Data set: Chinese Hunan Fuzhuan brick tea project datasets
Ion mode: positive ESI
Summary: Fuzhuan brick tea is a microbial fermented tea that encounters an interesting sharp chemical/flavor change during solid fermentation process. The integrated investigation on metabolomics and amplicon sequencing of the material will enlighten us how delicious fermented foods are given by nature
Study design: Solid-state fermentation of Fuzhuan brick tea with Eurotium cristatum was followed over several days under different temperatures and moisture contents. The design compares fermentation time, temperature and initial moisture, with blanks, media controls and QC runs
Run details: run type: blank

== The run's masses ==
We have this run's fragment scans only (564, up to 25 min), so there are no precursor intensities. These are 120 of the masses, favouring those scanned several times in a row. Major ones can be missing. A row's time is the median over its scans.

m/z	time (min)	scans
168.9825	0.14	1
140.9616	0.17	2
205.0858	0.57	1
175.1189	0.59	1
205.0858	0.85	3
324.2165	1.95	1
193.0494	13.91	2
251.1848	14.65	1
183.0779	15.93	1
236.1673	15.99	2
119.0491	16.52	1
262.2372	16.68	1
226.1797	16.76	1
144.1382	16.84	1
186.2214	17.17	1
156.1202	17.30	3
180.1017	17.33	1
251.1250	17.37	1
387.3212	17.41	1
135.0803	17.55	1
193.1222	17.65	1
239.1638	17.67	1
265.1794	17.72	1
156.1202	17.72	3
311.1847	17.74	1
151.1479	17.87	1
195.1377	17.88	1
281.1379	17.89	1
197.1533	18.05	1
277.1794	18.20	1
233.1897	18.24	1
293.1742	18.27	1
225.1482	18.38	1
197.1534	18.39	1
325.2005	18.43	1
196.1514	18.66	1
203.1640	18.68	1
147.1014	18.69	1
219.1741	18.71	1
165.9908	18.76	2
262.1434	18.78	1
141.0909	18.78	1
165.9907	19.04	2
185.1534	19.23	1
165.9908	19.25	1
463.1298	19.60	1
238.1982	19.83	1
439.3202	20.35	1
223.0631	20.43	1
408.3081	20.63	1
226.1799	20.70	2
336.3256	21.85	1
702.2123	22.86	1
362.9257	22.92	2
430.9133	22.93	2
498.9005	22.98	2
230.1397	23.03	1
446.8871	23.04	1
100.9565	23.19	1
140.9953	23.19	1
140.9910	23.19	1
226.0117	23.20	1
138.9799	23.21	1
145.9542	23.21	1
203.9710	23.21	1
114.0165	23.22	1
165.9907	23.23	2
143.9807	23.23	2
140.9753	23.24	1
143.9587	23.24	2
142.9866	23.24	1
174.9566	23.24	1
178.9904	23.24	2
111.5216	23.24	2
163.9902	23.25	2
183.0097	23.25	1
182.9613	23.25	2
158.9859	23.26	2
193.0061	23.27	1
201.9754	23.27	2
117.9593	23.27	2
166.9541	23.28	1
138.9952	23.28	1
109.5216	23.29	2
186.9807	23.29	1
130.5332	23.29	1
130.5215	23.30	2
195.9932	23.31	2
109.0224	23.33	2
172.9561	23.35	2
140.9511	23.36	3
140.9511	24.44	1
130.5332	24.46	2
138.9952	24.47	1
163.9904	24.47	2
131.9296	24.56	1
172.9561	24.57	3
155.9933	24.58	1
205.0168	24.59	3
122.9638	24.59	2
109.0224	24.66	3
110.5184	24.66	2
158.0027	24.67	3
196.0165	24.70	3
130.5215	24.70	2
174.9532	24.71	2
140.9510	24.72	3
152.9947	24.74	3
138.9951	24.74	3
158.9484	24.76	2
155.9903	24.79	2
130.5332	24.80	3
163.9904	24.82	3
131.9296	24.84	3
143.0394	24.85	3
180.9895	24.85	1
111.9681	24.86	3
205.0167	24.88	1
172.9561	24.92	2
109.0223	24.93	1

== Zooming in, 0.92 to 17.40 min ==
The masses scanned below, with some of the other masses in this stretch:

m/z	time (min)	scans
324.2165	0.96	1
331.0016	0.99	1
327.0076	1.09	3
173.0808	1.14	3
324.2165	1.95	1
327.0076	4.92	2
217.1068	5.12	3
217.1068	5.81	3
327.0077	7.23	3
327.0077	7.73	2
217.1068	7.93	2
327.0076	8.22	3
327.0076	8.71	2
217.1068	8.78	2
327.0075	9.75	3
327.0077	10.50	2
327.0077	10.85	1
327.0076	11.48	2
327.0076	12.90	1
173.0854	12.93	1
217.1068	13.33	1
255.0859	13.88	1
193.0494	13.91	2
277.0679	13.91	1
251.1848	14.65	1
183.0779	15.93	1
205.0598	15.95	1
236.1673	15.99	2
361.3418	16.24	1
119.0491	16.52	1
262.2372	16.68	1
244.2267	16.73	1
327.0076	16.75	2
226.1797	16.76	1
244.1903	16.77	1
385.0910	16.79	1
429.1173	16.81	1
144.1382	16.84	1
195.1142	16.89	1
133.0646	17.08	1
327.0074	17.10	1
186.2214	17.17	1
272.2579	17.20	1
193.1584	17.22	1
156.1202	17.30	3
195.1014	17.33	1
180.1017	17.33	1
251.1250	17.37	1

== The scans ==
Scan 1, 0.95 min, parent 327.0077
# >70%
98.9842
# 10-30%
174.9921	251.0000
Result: Tentative composition C9H19Cl3O4P+.
Chance of each structure for C9H18Cl3O4P [M+H]+: 21% Tris(2-chloropropyl) phosphate, CC(Cl)COP(=O)(OCC(C)Cl)OCC(C)Cl | 17% Tris(1-chloro-2-propyl)phosphate, CC(CCl)OP(=O)(OC(C)CCl)OC(C)CCl | 6% bis(1-chloropropan-2-yl) 2-chloropropyl phosphate, CC(Cl)COP(=O)(OC(C)CCl)OC(C)CCl | 4% 1-chloropropan-2-yl bis(2-chloropropyl) phosphate, CC(Cl)COP(=O)(OCC(C)Cl)OC(C)CCl | 4% Tris(3-chloropropyl) phosphate, O=P(OCCCCl)(OCCCCl)OCCCCl | 48% not listed

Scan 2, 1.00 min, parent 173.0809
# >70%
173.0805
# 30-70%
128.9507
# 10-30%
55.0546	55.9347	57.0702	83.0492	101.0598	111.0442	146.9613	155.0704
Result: Tentative composition C8H13O4+.
Fragment ions: 55.0546 C4H7+ | 57.0702 C4H9+ | 83.0492 C5H7O+ (C3H6O3 lost) | 101.0598 C5H9O2+ (C3H4O2 lost) | 111.0442 C6H7O2+ (C2H6O2 lost) | 155.0704 C8H11O3+ (H2O lost) | 173.0805 C8H13O4+ precursor

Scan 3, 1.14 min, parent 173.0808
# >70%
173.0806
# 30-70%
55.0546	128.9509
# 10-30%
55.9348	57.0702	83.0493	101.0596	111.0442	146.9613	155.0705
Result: Tentative composition C8H13O4+. May be an in-source fragment.
Fragment ions: 55.0546 C4H7+ | 57.0702 C4H9+ | 83.0493 C5H7O+ (C3H6O3 lost) | 101.0596 C5H9O2+ (C3H4O2 lost) | 111.0442 C6H7O2+ (C2H6O2 lost) | 155.0705 C8H11O3+ (H2O lost) | 173.0806 C8H13O4+ precursor

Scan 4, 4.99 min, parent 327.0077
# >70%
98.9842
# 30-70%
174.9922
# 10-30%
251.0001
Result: Tentative composition C9H19Cl3O4P+.
Chance of each structure for C9H18Cl3O4P [M+H]+: 21% Tris(2-chloropropyl) phosphate, CC(Cl)COP(=O)(OCC(C)Cl)OCC(C)Cl | 17% Tris(1-chloro-2-propyl)phosphate, CC(CCl)OP(=O)(OC(C)CCl)OC(C)CCl | 6% bis(1-chloropropan-2-yl) 2-chloropropyl phosphate, CC(Cl)COP(=O)(OC(C)CCl)OC(C)CCl | 4% 1-chloropropan-2-yl bis(2-chloropropyl) phosphate, CC(Cl)COP(=O)(OCC(C)Cl)OC(C)CCl | 4% Tris(3-chloropropyl) phosphate, O=P(OCCCCl)(OCCCCl)OCCCCl | 48% not listed

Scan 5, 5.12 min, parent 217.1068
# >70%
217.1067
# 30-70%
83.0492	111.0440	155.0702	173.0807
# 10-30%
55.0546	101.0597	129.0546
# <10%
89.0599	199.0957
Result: [M+H]+ of C10H16O5; best candidate, uncertain: Lactone G (AA-DEG), O=C1CCCCC(=O)OCCOCCO1.
Fragment ions: 55.0546 C4H7+ | 83.0492 C5H7O+ | 89.0599 C4H9O2+ | 101.0597 C5H9O2+ | 111.0440 C6H7O2+ | 129.0546 C6H9O3+ (C4H8O2 lost) | 155.0702 C8H11O3+ (C2H6O2 lost) | 173.0807 C8H13O4+ (C2H4O lost) | 199.0957 C10H15O4+ (H2O lost) | 217.1067 C10H17O5+ precursor
Chance of each structure for C10H16O5 [M+H]+: 60% Lactone G (AA-DEG), O=C1CCCCC(=O)OCCOCCO1 | 40% not listed

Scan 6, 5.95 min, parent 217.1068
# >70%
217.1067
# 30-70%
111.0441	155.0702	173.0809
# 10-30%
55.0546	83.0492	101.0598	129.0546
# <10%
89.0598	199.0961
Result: [M+H]+ of C10H16O5; best candidate, uncertain: Lactone G (AA-DEG), O=C1CCCCC(=O)OCCOCCO1.
Fragment ions: 55.0546 C4H7+ | 83.0492 C5H7O+ | 89.0598 C4H9O2+ | 101.0598 C5H9O2+ | 111.0441 C6H7O2+ | 129.0546 C6H9O3+ (C4H8O2 lost) | 155.0702 C8H11O3+ (C2H6O2 lost) | 173.0809 C8H13O4+ (C2H4O lost) | 199.0961 C10H15O4+ (H2O lost) | 217.1067 C10H17O5+ precursor
Chance of each structure for C10H16O5 [M+H]+: 60% Lactone G (AA-DEG), O=C1CCCCC(=O)OCCOCCO1 | 40% not listed

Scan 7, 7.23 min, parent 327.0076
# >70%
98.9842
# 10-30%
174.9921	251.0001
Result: Tentative composition C9H19Cl3O4P+.
Chance of each structure for C9H18Cl3O4P [M+H]+: 21% Tris(2-chloropropyl) phosphate, CC(Cl)COP(=O)(OCC(C)Cl)OCC(C)Cl | 17% Tris(1-chloro-2-propyl)phosphate, CC(CCl)OP(=O)(OC(C)CCl)OC(C)CCl | 6% bis(1-chloropropan-2-yl) 2-chloropropyl phosphate, CC(Cl)COP(=O)(OC(C)CCl)OC(C)CCl | 4% 1-chloropropan-2-yl bis(2-chloropropyl) phosphate, CC(Cl)COP(=O)(OCC(C)Cl)OC(C)CCl | 4% Tris(3-chloropropyl) phosphate, O=P(OCCCCl)(OCCCCl)OCCCCl | 48% not listed

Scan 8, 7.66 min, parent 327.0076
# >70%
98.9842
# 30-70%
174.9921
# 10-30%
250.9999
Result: Tentative composition C9H19Cl3O4P+.
Chance of each structure for C9H18Cl3O4P [M+H]+: 21% Tris(2-chloropropyl) phosphate, CC(Cl)COP(=O)(OCC(C)Cl)OCC(C)Cl | 17% Tris(1-chloro-2-propyl)phosphate, CC(CCl)OP(=O)(OC(C)CCl)OC(C)CCl | 6% bis(1-chloropropan-2-yl) 2-chloropropyl phosphate, CC(Cl)COP(=O)(OC(C)CCl)OC(C)CCl | 4% 1-chloropropan-2-yl bis(2-chloropropyl) phosphate, CC(Cl)COP(=O)(OCC(C)Cl)OC(C)CCl | 4% Tris(3-chloropropyl) phosphate, O=P(OCCCCl)(OCCCCl)OCCCCl | 48% not listed

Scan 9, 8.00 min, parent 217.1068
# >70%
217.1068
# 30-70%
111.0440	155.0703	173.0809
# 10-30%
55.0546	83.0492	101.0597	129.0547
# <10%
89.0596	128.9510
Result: [M+H]+ of C10H16O5; best candidate, uncertain: Lactone G (AA-DEG), O=C1CCCCC(=O)OCCOCCO1.
Fragment ions: 55.0546 C4H7+ | 83.0492 C5H7O+ | 89.0596 C4H9O2+ | 101.0597 C5H9O2+ | 111.0440 C6H7O2+ | 129.0547 C6H9O3+ (C4H8O2 lost) | 155.0703 C8H11O3+ (C2H6O2 lost) | 173.0809 C8H13O4+ (C2H4O lost) | 217.1068 C10H17O5+ precursor
Chance of each structure for C10H16O5 [M+H]+: 60% Lactone G (AA-DEG), O=C1CCCCC(=O)OCCOCCO1 | 40% not listed

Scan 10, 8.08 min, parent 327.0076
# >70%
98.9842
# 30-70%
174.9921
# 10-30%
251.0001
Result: Tentative composition C9H19Cl3O4P+.
Chance of each structure for C9H18Cl3O4P [M+H]+: 21% Tris(2-chloropropyl) phosphate, CC(Cl)COP(=O)(OCC(C)Cl)OCC(C)Cl | 17% Tris(1-chloro-2-propyl)phosphate, CC(CCl)OP(=O)(OC(C)CCl)OC(C)CCl | 6% bis(1-chloropropan-2-yl) 2-chloropropyl phosphate, CC(Cl)COP(=O)(OC(C)CCl)OC(C)CCl | 4% 1-chloropropan-2-yl bis(2-chloropropyl) phosphate, CC(Cl)COP(=O)(OCC(C)Cl)OC(C)CCl | 4% Tris(3-chloropropyl) phosphate, O=P(OCCCCl)(OCCCCl)OCCCCl | 48% not listed

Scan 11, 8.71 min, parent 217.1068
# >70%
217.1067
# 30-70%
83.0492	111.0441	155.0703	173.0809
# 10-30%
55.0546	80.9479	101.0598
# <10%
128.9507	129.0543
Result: [M+H]+ of C10H16O5; best candidate, uncertain: Lactone G (AA-DEG), O=C1CCCCC(=O)OCCOCCO1.
Fragment ions: 55.0546 C4H7+ | 83.0492 C5H7O+ | 101.0598 C5H9O2+ | 111.0441 C6H7O2+ | 129.0543 C6H9O3+ (C4H8O2 lost) | 155.0703 C8H11O3+ (C2H6O2 lost) | 173.0809 C8H13O4+ (C2H4O lost) | 217.1067 C10H17O5+ precursor
Chance of each structure for C10H16O5 [M+H]+: 60% Lactone G (AA-DEG), O=C1CCCCC(=O)OCCOCCO1 | 40% not listed

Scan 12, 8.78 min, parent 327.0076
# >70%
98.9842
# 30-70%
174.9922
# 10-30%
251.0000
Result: Tentative composition C9H19Cl3O4P+.
Chance of each structure for C9H18Cl3O4P [M+H]+: 21% Tris(2-chloropropyl) phosphate, CC(Cl)COP(=O)(OCC(C)Cl)OCC(C)Cl | 17% Tris(1-chloro-2-propyl)phosphate, CC(CCl)OP(=O)(OC(C)CCl)OC(C)CCl | 6% bis(1-chloropropan-2-yl) 2-chloropropyl phosphate, CC(Cl)COP(=O)(OC(C)CCl)OC(C)CCl | 4% 1-chloropropan-2-yl bis(2-chloropropyl) phosphate, CC(Cl)COP(=O)(OCC(C)Cl)OC(C)CCl | 4% Tris(3-chloropropyl) phosphate, O=P(OCCCCl)(OCCCCl)OCCCCl | 48% not listed

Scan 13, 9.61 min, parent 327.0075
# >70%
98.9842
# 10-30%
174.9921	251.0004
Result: Tentative composition C9H19Cl3O4P+.
Chance of each structure for C9H18Cl3O4P [M+H]+: 21% Tris(2-chloropropyl) phosphate, CC(Cl)COP(=O)(OCC(C)Cl)OCC(C)Cl | 17% Tris(1-chloro-2-propyl)phosphate, CC(CCl)OP(=O)(OC(C)CCl)OC(C)CCl | 6% bis(1-chloropropan-2-yl) 2-chloropropyl phosphate, CC(Cl)COP(=O)(OC(C)CCl)OC(C)CCl | 4% 1-chloropropan-2-yl bis(2-chloropropyl) phosphate, CC(Cl)COP(=O)(OCC(C)Cl)OC(C)CCl | 4% Tris(3-chloropropyl) phosphate, O=P(OCCCCl)(OCCCCl)OCCCCl | 48% not listed

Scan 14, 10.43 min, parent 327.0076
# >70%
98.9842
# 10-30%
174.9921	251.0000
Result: Tentative composition C9H19Cl3O4P+.
Chance of each structure for C9H18Cl3O4P [M+H]+: 21% Tris(2-chloropropyl) phosphate, CC(Cl)COP(=O)(OCC(C)Cl)OCC(C)Cl | 17% Tris(1-chloro-2-propyl)phosphate, CC(CCl)OP(=O)(OC(C)CCl)OC(C)CCl | 6% bis(1-chloropropan-2-yl) 2-chloropropyl phosphate, CC(Cl)COP(=O)(OC(C)CCl)OC(C)CCl | 4% 1-chloropropan-2-yl bis(2-chloropropyl) phosphate, CC(Cl)COP(=O)(OCC(C)Cl)OC(C)CCl | 4% Tris(3-chloropropyl) phosphate, O=P(OCCCCl)(OCCCCl)OCCCCl | 48% not listed

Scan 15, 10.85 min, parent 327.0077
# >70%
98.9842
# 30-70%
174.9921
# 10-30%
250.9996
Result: Tentative composition C9H19Cl3O4P+.
Chance of each structure for C9H18Cl3O4P [M+H]+: 21% Tris(2-chloropropyl) phosphate, CC(Cl)COP(=O)(OCC(C)Cl)OCC(C)Cl | 17% Tris(1-chloro-2-propyl)phosphate, CC(CCl)OP(=O)(OC(C)CCl)OC(C)CCl | 6% bis(1-chloropropan-2-yl) 2-chloropropyl phosphate, CC(Cl)COP(=O)(OC(C)CCl)OC(C)CCl | 4% 1-chloropropan-2-yl bis(2-chloropropyl) phosphate, CC(Cl)COP(=O)(OCC(C)Cl)OC(C)CCl | 4% Tris(3-chloropropyl) phosphate, O=P(OCCCCl)(OCCCCl)OCCCCl | 48% not listed

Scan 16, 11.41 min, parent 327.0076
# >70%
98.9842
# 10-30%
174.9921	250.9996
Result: Tentative composition C9H19Cl3O4P+.
Chance of each structure for C9H18Cl3O4P [M+H]+: 21% Tris(2-chloropropyl) phosphate, CC(Cl)COP(=O)(OCC(C)Cl)OCC(C)Cl | 17% Tris(1-chloro-2-propyl)phosphate, CC(CCl)OP(=O)(OC(C)CCl)OC(C)CCl | 6% bis(1-chloropropan-2-yl) 2-chloropropyl phosphate, CC(Cl)COP(=O)(OC(C)CCl)OC(C)CCl | 4% 1-chloropropan-2-yl bis(2-chloropropyl) phosphate, CC(Cl)COP(=O)(OCC(C)Cl)OC(C)CCl | 4% Tris(3-chloropropyl) phosphate, O=P(OCCCCl)(OCCCCl)OCCCCl | 48% not listed

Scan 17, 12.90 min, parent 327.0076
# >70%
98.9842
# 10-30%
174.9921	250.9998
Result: Tentative composition C9H19Cl3O4P+.
Chance of each structure for C9H18Cl3O4P [M+H]+: 21% Tris(2-chloropropyl) phosphate, CC(Cl)COP(=O)(OCC(C)Cl)OCC(C)Cl | 17% Tris(1-chloro-2-propyl)phosphate, CC(CCl)OP(=O)(OC(C)CCl)OC(C)CCl | 6% bis(1-chloropropan-2-yl) 2-chloropropyl phosphate, CC(Cl)COP(=O)(OC(C)CCl)OC(C)CCl | 4% 1-chloropropan-2-yl bis(2-chloropropyl) phosphate, CC(Cl)COP(=O)(OCC(C)Cl)OC(C)CCl | 4% Tris(3-chloropropyl) phosphate, O=P(OCCCCl)(OCCCCl)OCCCCl | 48% not listed

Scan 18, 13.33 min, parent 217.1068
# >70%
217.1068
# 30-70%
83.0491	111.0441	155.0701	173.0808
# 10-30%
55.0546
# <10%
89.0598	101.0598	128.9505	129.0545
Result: [M+H]+ of C10H16O5; best candidate, uncertain: Lactone G (AA-DEG), O=C1CCCCC(=O)OCCOCCO1.
Fragment ions: 55.0546 C4H7+ | 83.0491 C5H7O+ | 89.0598 C4H9O2+ | 101.0598 C5H9O2+ | 111.0441 C6H7O2+ | 129.0545 C6H9O3+ (C4H8O2 lost) | 155.0701 C8H11O3+ (C2H6O2 lost) | 173.0808 C8H13O4+ (C2H4O lost) | 217.1068 C10H17O5+ precursor
Chance of each structure for C10H16O5 [M+H]+: 60% Lactone G (AA-DEG), O=C1CCCCC(=O)OCCOCCO1 | 40% not listed

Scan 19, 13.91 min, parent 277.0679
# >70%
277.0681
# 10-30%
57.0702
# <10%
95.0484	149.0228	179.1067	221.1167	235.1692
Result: Ion C12H14NaO6+, likely [M+Na]+ of C12H14O6; structure open. Likely class: Benzene and substituted derivatives. This ion alone may not settle the call.
Fragment ions: 57.0702 C4H9+ | 277.0681 C12H14NaO6+ precursor

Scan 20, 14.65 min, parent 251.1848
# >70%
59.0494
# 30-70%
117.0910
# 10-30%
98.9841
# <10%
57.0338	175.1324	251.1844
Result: Tentatively Tetrapropylene glycol, CC(O)COC(C)COC(C)COC(C)CO or a related isomer (C12H26O5, [M+H]+). Likely class: Organooxygen compounds.
Fragment ions: 57.0338 C3H5O+ | 59.0494 C3H7O+ | 117.0910 C6H13O2+ | 175.1324 C9H19O3+ (C3H8O2 lost) | 251.1844 C12H27O5+ precursor
Chance of each structure for C12H26O5 [M+H]+: 33% Tetrapropylene glycol, CC(O)COC(C)COC(C)COC(C)CO | 7% CC(O)COCC(C)OC(C)COCC(C)O | 6% 1-[2-[2-(2-hydroxypropoxy)propoxy]propoxy]propan-2-ol, CC(O)COCC(C)OCC(C)OCC(C)O | 4% 3-[3-[3-(3-hydroxypropoxy)propoxy]propoxy]propan-1-ol, OCCCOCCCOCCCOCCCO | 50% not listed

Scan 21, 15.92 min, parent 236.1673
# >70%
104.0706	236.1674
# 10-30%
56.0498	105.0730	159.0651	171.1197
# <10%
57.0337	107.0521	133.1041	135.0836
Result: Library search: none. Candidate ion formulas, none certain: C11H26NO2S+, score 0.28. Fragments with one fitting formula: 104.0706 C4H10NO2+, 57.0337 C3H5O+, 56.0498 C3H6N+.

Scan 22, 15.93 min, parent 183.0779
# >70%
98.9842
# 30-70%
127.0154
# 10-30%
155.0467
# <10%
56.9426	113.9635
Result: C6H15O4P, seen as [M+H]+; assigned to Triethyl phosphate, CCOP(=O)(OCC)OCC. Likely class: Organic phosphoric acids and derivatives.
Fragment ions: 98.9842 H4O4P+ (C6H12 lost) | 127.0154 C2H8O4P+ (C4H8 lost) | 155.0467 C4H12O4P+ (C2H4 lost)
Chance of each structure for C6H15O4P [M+H]+: 98% Triethyl phosphate, CCOP(=O)(OCC)OCC | 2% not listed

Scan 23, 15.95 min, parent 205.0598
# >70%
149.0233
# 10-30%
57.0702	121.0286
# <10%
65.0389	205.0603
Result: Elutes with scan 22, and together they fit one molecule, C6H15O4P, as [M+H]+ there and [M+Na]+ here. That would make the ion C6H15NaO4P+.

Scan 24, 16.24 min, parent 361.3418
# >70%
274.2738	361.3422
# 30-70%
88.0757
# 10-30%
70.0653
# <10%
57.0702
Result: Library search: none. Candidate ion formulas, none certain: C20H45N2O3+, score 0.50. Fragments with one fitting formula: 88.0757 C4H10NO+, 70.0653 C4H8N+, 57.0702 C4H9+. Commonly read as 70.0653 (proline immonium), though other structures fit.

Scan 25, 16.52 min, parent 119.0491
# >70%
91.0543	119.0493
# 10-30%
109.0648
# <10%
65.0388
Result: The ion is C8H7O+.
Fragment ions: 65.0388 C5H5+ (C3H2O lost) | 91.0543 C7H7+ (CO lost) | 119.0493 C8H7O+ precursor

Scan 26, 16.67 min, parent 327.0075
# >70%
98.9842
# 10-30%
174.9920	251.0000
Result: Tentative composition C9H19Cl3O4P+.
Chance of each structure for C9H18Cl3O4P [M+H]+: 19% Tris(2-chloropropyl) phosphate, CC(Cl)COP(=O)(OCC(C)Cl)OCC(C)Cl | 17% Tris(1-chloro-2-propyl)phosphate, CC(CCl)OP(=O)(OC(C)CCl)OC(C)CCl | 6% bis(1-chloropropan-2-yl) 2-chloropropyl phosphate, CC(Cl)COP(=O)(OC(C)CCl)OC(C)CCl | 4% 1-chloropropan-2-yl bis(2-chloropropyl) phosphate, CC(Cl)COP(=O)(OCC(C)Cl)OC(C)CCl | 4% Tris(3-chloropropyl) phosphate, O=P(OCCCCl)(OCCCCl)OCCCCl | 50% not listed

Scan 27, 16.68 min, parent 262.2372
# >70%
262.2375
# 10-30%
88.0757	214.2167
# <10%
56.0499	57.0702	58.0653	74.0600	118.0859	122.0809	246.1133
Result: Tentatively N,N-bis(2-hydroxyethyl)decan-1-amine oxide, CCCCCCCCCC[N+]([O-])(CCO)CCO or a related isomer (C14H31NO3, [M+H]+).
Fragment ions: 56.0499 C3H6N+ | 57.0702 C4H9+ | 58.0653 C3H8N+ | 74.0600 C3H8NO+ | 88.0757 C4H10NO+ | 118.0859 C5H12NO2+ | 122.0809 C4H12NO3+ | 214.2167 C13H28NO+ (CH4O2 lost) | 262.2375 C14H32NO3+ precursor

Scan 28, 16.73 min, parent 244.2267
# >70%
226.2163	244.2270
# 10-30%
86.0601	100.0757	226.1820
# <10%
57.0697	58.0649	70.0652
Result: Ion C14H30NO2+, likely [M+H]+ of C14H29NO2; structure open.
Fragment ions: 57.0697 C4H9+ | 58.0649 C3H8N+ | 70.0652 C4H8N+ | 86.0601 C4H8NO+ | 100.0757 C5H10NO+ | 226.2163 C14H28NO+ (H2O lost) | 244.2270 C14H30NO2+ precursor

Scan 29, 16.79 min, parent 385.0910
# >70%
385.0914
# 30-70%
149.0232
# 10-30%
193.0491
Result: Tentatively O=C1OCCOC(=O)c2ccc(cc2)C(=O)OCCOC(=O)c2ccc1cc2 or a related isomer (C20H16O8, [M+H]+). A better scan would help confirm this.
Fragment ions: 149.0232 C8H5O3+ | 193.0491 C10H9O4+ | 385.0914 C20H17O8+ precursor
Chance of each structure for C20H16O8 [M+H]+: 36% O=C1OCCOC(=O)c2ccc(cc2)C(=O)OCCOC(=O)c2ccc1cc2 | 7% O=C1OCCOC(=O)c2cccc(c2)C(=O)OCCOC(=O)c2cccc1c2 | 3% O=C1OCCOC(=O)c2ccccc2C(=O)OCCOC(=O)c2ccccc21 | 54% not listed

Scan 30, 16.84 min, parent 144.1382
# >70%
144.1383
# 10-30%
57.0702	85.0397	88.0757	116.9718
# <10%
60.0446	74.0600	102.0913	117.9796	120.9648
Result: Ion C8H18NO+, likely [M+H]+ of C8H17NO; structure open.
Fragment ions: 57.0702 C4H9+ (C4H9NO lost) | 60.0446 C2H6NO+ (C6H12 lost) | 74.0600 C3H8NO+ (C5H10 lost) | 88.0757 C4H10NO+ (C4H8 lost) | 102.0913 C5H12NO+ (C3H6 lost) | 144.1383 C8H18NO+ precursor
Chance of each structure for C8H17NO [M+H]+: 16% Octanamide, CCCCCCCC(N)=O | 84% not listed

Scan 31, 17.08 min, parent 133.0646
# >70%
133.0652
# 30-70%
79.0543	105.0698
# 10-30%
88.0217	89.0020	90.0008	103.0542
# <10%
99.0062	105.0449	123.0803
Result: Ion C9H9O+, likely [M+H]+ of C9H8O; structure open.
Fragment ions: 79.0543 C6H7+ (C3H2O lost) | 103.0542 C8H7+ (CH2O lost) | 105.0698 C8H9+ (CO lost) | 133.0652 C9H9O+ precursor

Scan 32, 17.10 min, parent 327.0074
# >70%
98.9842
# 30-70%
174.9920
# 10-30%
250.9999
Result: Tentative composition C9H19Cl3O4P+.
Chance of each structure for C9H18Cl3O4P [M+H]+: 19% Tris(2-chloropropyl) phosphate, CC(Cl)COP(=O)(OCC(C)Cl)OCC(C)Cl | 17% Tris(1-chloro-2-propyl)phosphate, CC(CCl)OP(=O)(OC(C)CCl)OC(C)CCl | 6% bis(1-chloropropan-2-yl) 2-chloropropyl phosphate, CC(Cl)COP(=O)(OC(C)CCl)OC(C)CCl | 4% 1-chloropropan-2-yl bis(2-chloropropyl) phosphate, CC(Cl)COP(=O)(OCC(C)Cl)OC(C)CCl | 4% Tris(3-chloropropyl) phosphate, O=P(OCCCCl)(OCCCCl)OCCCCl | 50% not listed

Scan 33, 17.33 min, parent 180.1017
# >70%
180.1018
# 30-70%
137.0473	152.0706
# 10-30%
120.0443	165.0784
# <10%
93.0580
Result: Ion C10H14NO2+, likely [M+H]+ of C10H13NO2; structure open.
Fragment ions: 120.0443 C7H6NO+ (C3H8O lost) | 152.0706 C8H10NO2+ (C2H4 lost) | 180.1018 C10H14NO2+ precursor

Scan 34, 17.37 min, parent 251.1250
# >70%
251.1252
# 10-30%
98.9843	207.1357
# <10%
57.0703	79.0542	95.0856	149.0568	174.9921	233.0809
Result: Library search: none. No confident formula. Mass differences fit CO2 to 207.1357. Fragments with one fitting formula: 57.0703 C4H9+.

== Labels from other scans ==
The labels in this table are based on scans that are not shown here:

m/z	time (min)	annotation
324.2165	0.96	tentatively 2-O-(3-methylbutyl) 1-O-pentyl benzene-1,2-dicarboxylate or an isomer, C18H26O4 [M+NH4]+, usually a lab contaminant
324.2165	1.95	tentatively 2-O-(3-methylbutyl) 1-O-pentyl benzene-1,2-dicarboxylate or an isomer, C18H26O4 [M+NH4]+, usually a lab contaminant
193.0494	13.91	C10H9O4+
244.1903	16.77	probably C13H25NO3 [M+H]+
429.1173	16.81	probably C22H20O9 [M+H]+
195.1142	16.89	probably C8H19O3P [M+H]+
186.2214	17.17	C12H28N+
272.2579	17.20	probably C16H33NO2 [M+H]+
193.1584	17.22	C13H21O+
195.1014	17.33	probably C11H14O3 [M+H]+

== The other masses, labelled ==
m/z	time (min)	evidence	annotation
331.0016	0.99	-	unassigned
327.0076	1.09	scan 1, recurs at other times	tentatively C9H19Cl3O4P+ (perhaps background, or a peak's tail)
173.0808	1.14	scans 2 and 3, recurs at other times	tentatively C8H13O4+ (perhaps background, or a peak's tail)
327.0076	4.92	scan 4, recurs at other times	tentatively C9H19Cl3O4P+ (perhaps background, or a peak's tail)
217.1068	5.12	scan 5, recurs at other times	tentatively Lactone G (AA-DEG), C10H16O5 [M+H]+, usually a lab contaminant (perhaps background, or a peak's tail)
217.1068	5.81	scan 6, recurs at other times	tentatively Lactone G (AA-DEG), C10H16O5 [M+H]+, usually a lab contaminant (perhaps background, or a peak's tail)
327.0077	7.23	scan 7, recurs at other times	tentatively C9H19Cl3O4P+ (perhaps background, or a peak's tail)
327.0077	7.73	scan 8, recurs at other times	tentatively C9H19Cl3O4P+ (perhaps background, or a peak's tail)
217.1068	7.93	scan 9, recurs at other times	tentatively Lactone G (AA-DEG), C10H16O5 [M+H]+, usually a lab contaminant (perhaps background, or a peak's tail)
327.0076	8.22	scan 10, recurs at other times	tentatively C9H19Cl3O4P+ (perhaps background, or a peak's tail)
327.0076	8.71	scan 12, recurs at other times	tentatively C9H19Cl3O4P+ (perhaps background, or a peak's tail)
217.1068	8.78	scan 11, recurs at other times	tentatively Lactone G (AA-DEG), C10H16O5 [M+H]+, usually a lab contaminant (perhaps background, or a peak's tail)
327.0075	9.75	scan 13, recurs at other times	tentatively C9H19Cl3O4P+ (perhaps background, or a peak's tail)
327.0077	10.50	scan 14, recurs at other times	tentatively C9H19Cl3O4P+ (perhaps background, or a peak's tail)
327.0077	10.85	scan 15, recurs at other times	tentatively C9H19Cl3O4P+ (perhaps background, or a peak's tail)
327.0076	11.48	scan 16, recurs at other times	tentatively C9H19Cl3O4P+ (perhaps background, or a peak's tail)
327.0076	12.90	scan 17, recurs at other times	tentatively C9H19Cl3O4P+ (perhaps background, or a peak's tail)
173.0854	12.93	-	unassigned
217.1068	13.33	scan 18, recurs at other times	tentatively Lactone G (AA-DEG), C10H16O5 [M+H]+, usually a lab contaminant (perhaps background, or a peak's tail)
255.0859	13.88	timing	probably [M+H]+ of the molecule that gives 277.0679 (C12H14O6)
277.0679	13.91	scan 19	probably C12H14O6 [M+Na]+
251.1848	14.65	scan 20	tentatively Tetrapropylene glycol or an isomer, C12H26O5 [M+H]+, usually a lab contaminant
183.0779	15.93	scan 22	Triethyl phosphate, C6H15O4P [M+H]+, usually a lab contaminant
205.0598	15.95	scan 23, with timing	probably [M+Na]+ of the molecule that gives 183.0779 (Triethyl phosphate), usually a lab contaminant
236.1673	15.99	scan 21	unassigned
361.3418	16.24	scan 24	unassigned
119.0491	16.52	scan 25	C8H7O+
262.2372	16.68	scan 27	tentatively N,N-bis(2-hydroxyethyl)decan-1-amine oxide or an isomer, C14H31NO3 [M+H]+, usually a lab contaminant
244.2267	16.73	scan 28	probably C14H29NO2 [M+H]+
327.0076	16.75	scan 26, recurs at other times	tentatively C9H19Cl3O4P+ (perhaps background, or a peak's tail)
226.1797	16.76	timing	probably [M+H-H2O]+ of the molecule that gives 244.1903 (C13H25NO3)
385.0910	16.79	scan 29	tentatively O=C1OCCOC(=O)c2ccc(cc2)C(=O)OCCOC(=O)c2ccc1cc2 or an isomer, C20H16O8 [M+H]+, usually a lab contaminant
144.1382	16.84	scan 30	probably C8H17NO [M+H]+
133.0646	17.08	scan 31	probably C9H8O [M+H]+
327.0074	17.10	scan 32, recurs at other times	tentatively C9H19Cl3O4P+ (perhaps background, or a peak's tail)
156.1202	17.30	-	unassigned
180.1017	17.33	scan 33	probably C10H13NO2 [M+H]+
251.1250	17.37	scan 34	unassigned

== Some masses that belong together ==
- At 13.91 min, 2 masses probably come from one molecule, C12H14O6: 277.0679 [M+Na]+ and 255.0859 [M+H]+.
- At 15.93 min, 2 masses probably come from one molecule, Triethyl phosphate (C6H15O4P), usually a lab contaminant: 183.0779 [M+H]+ and 205.0598 [M+Na]+.
- At 16.77 min, 2 masses probably come from one molecule, C13H25NO3: 244.1903 [M+H]+ and 226.1797 [M+H-H2O]+.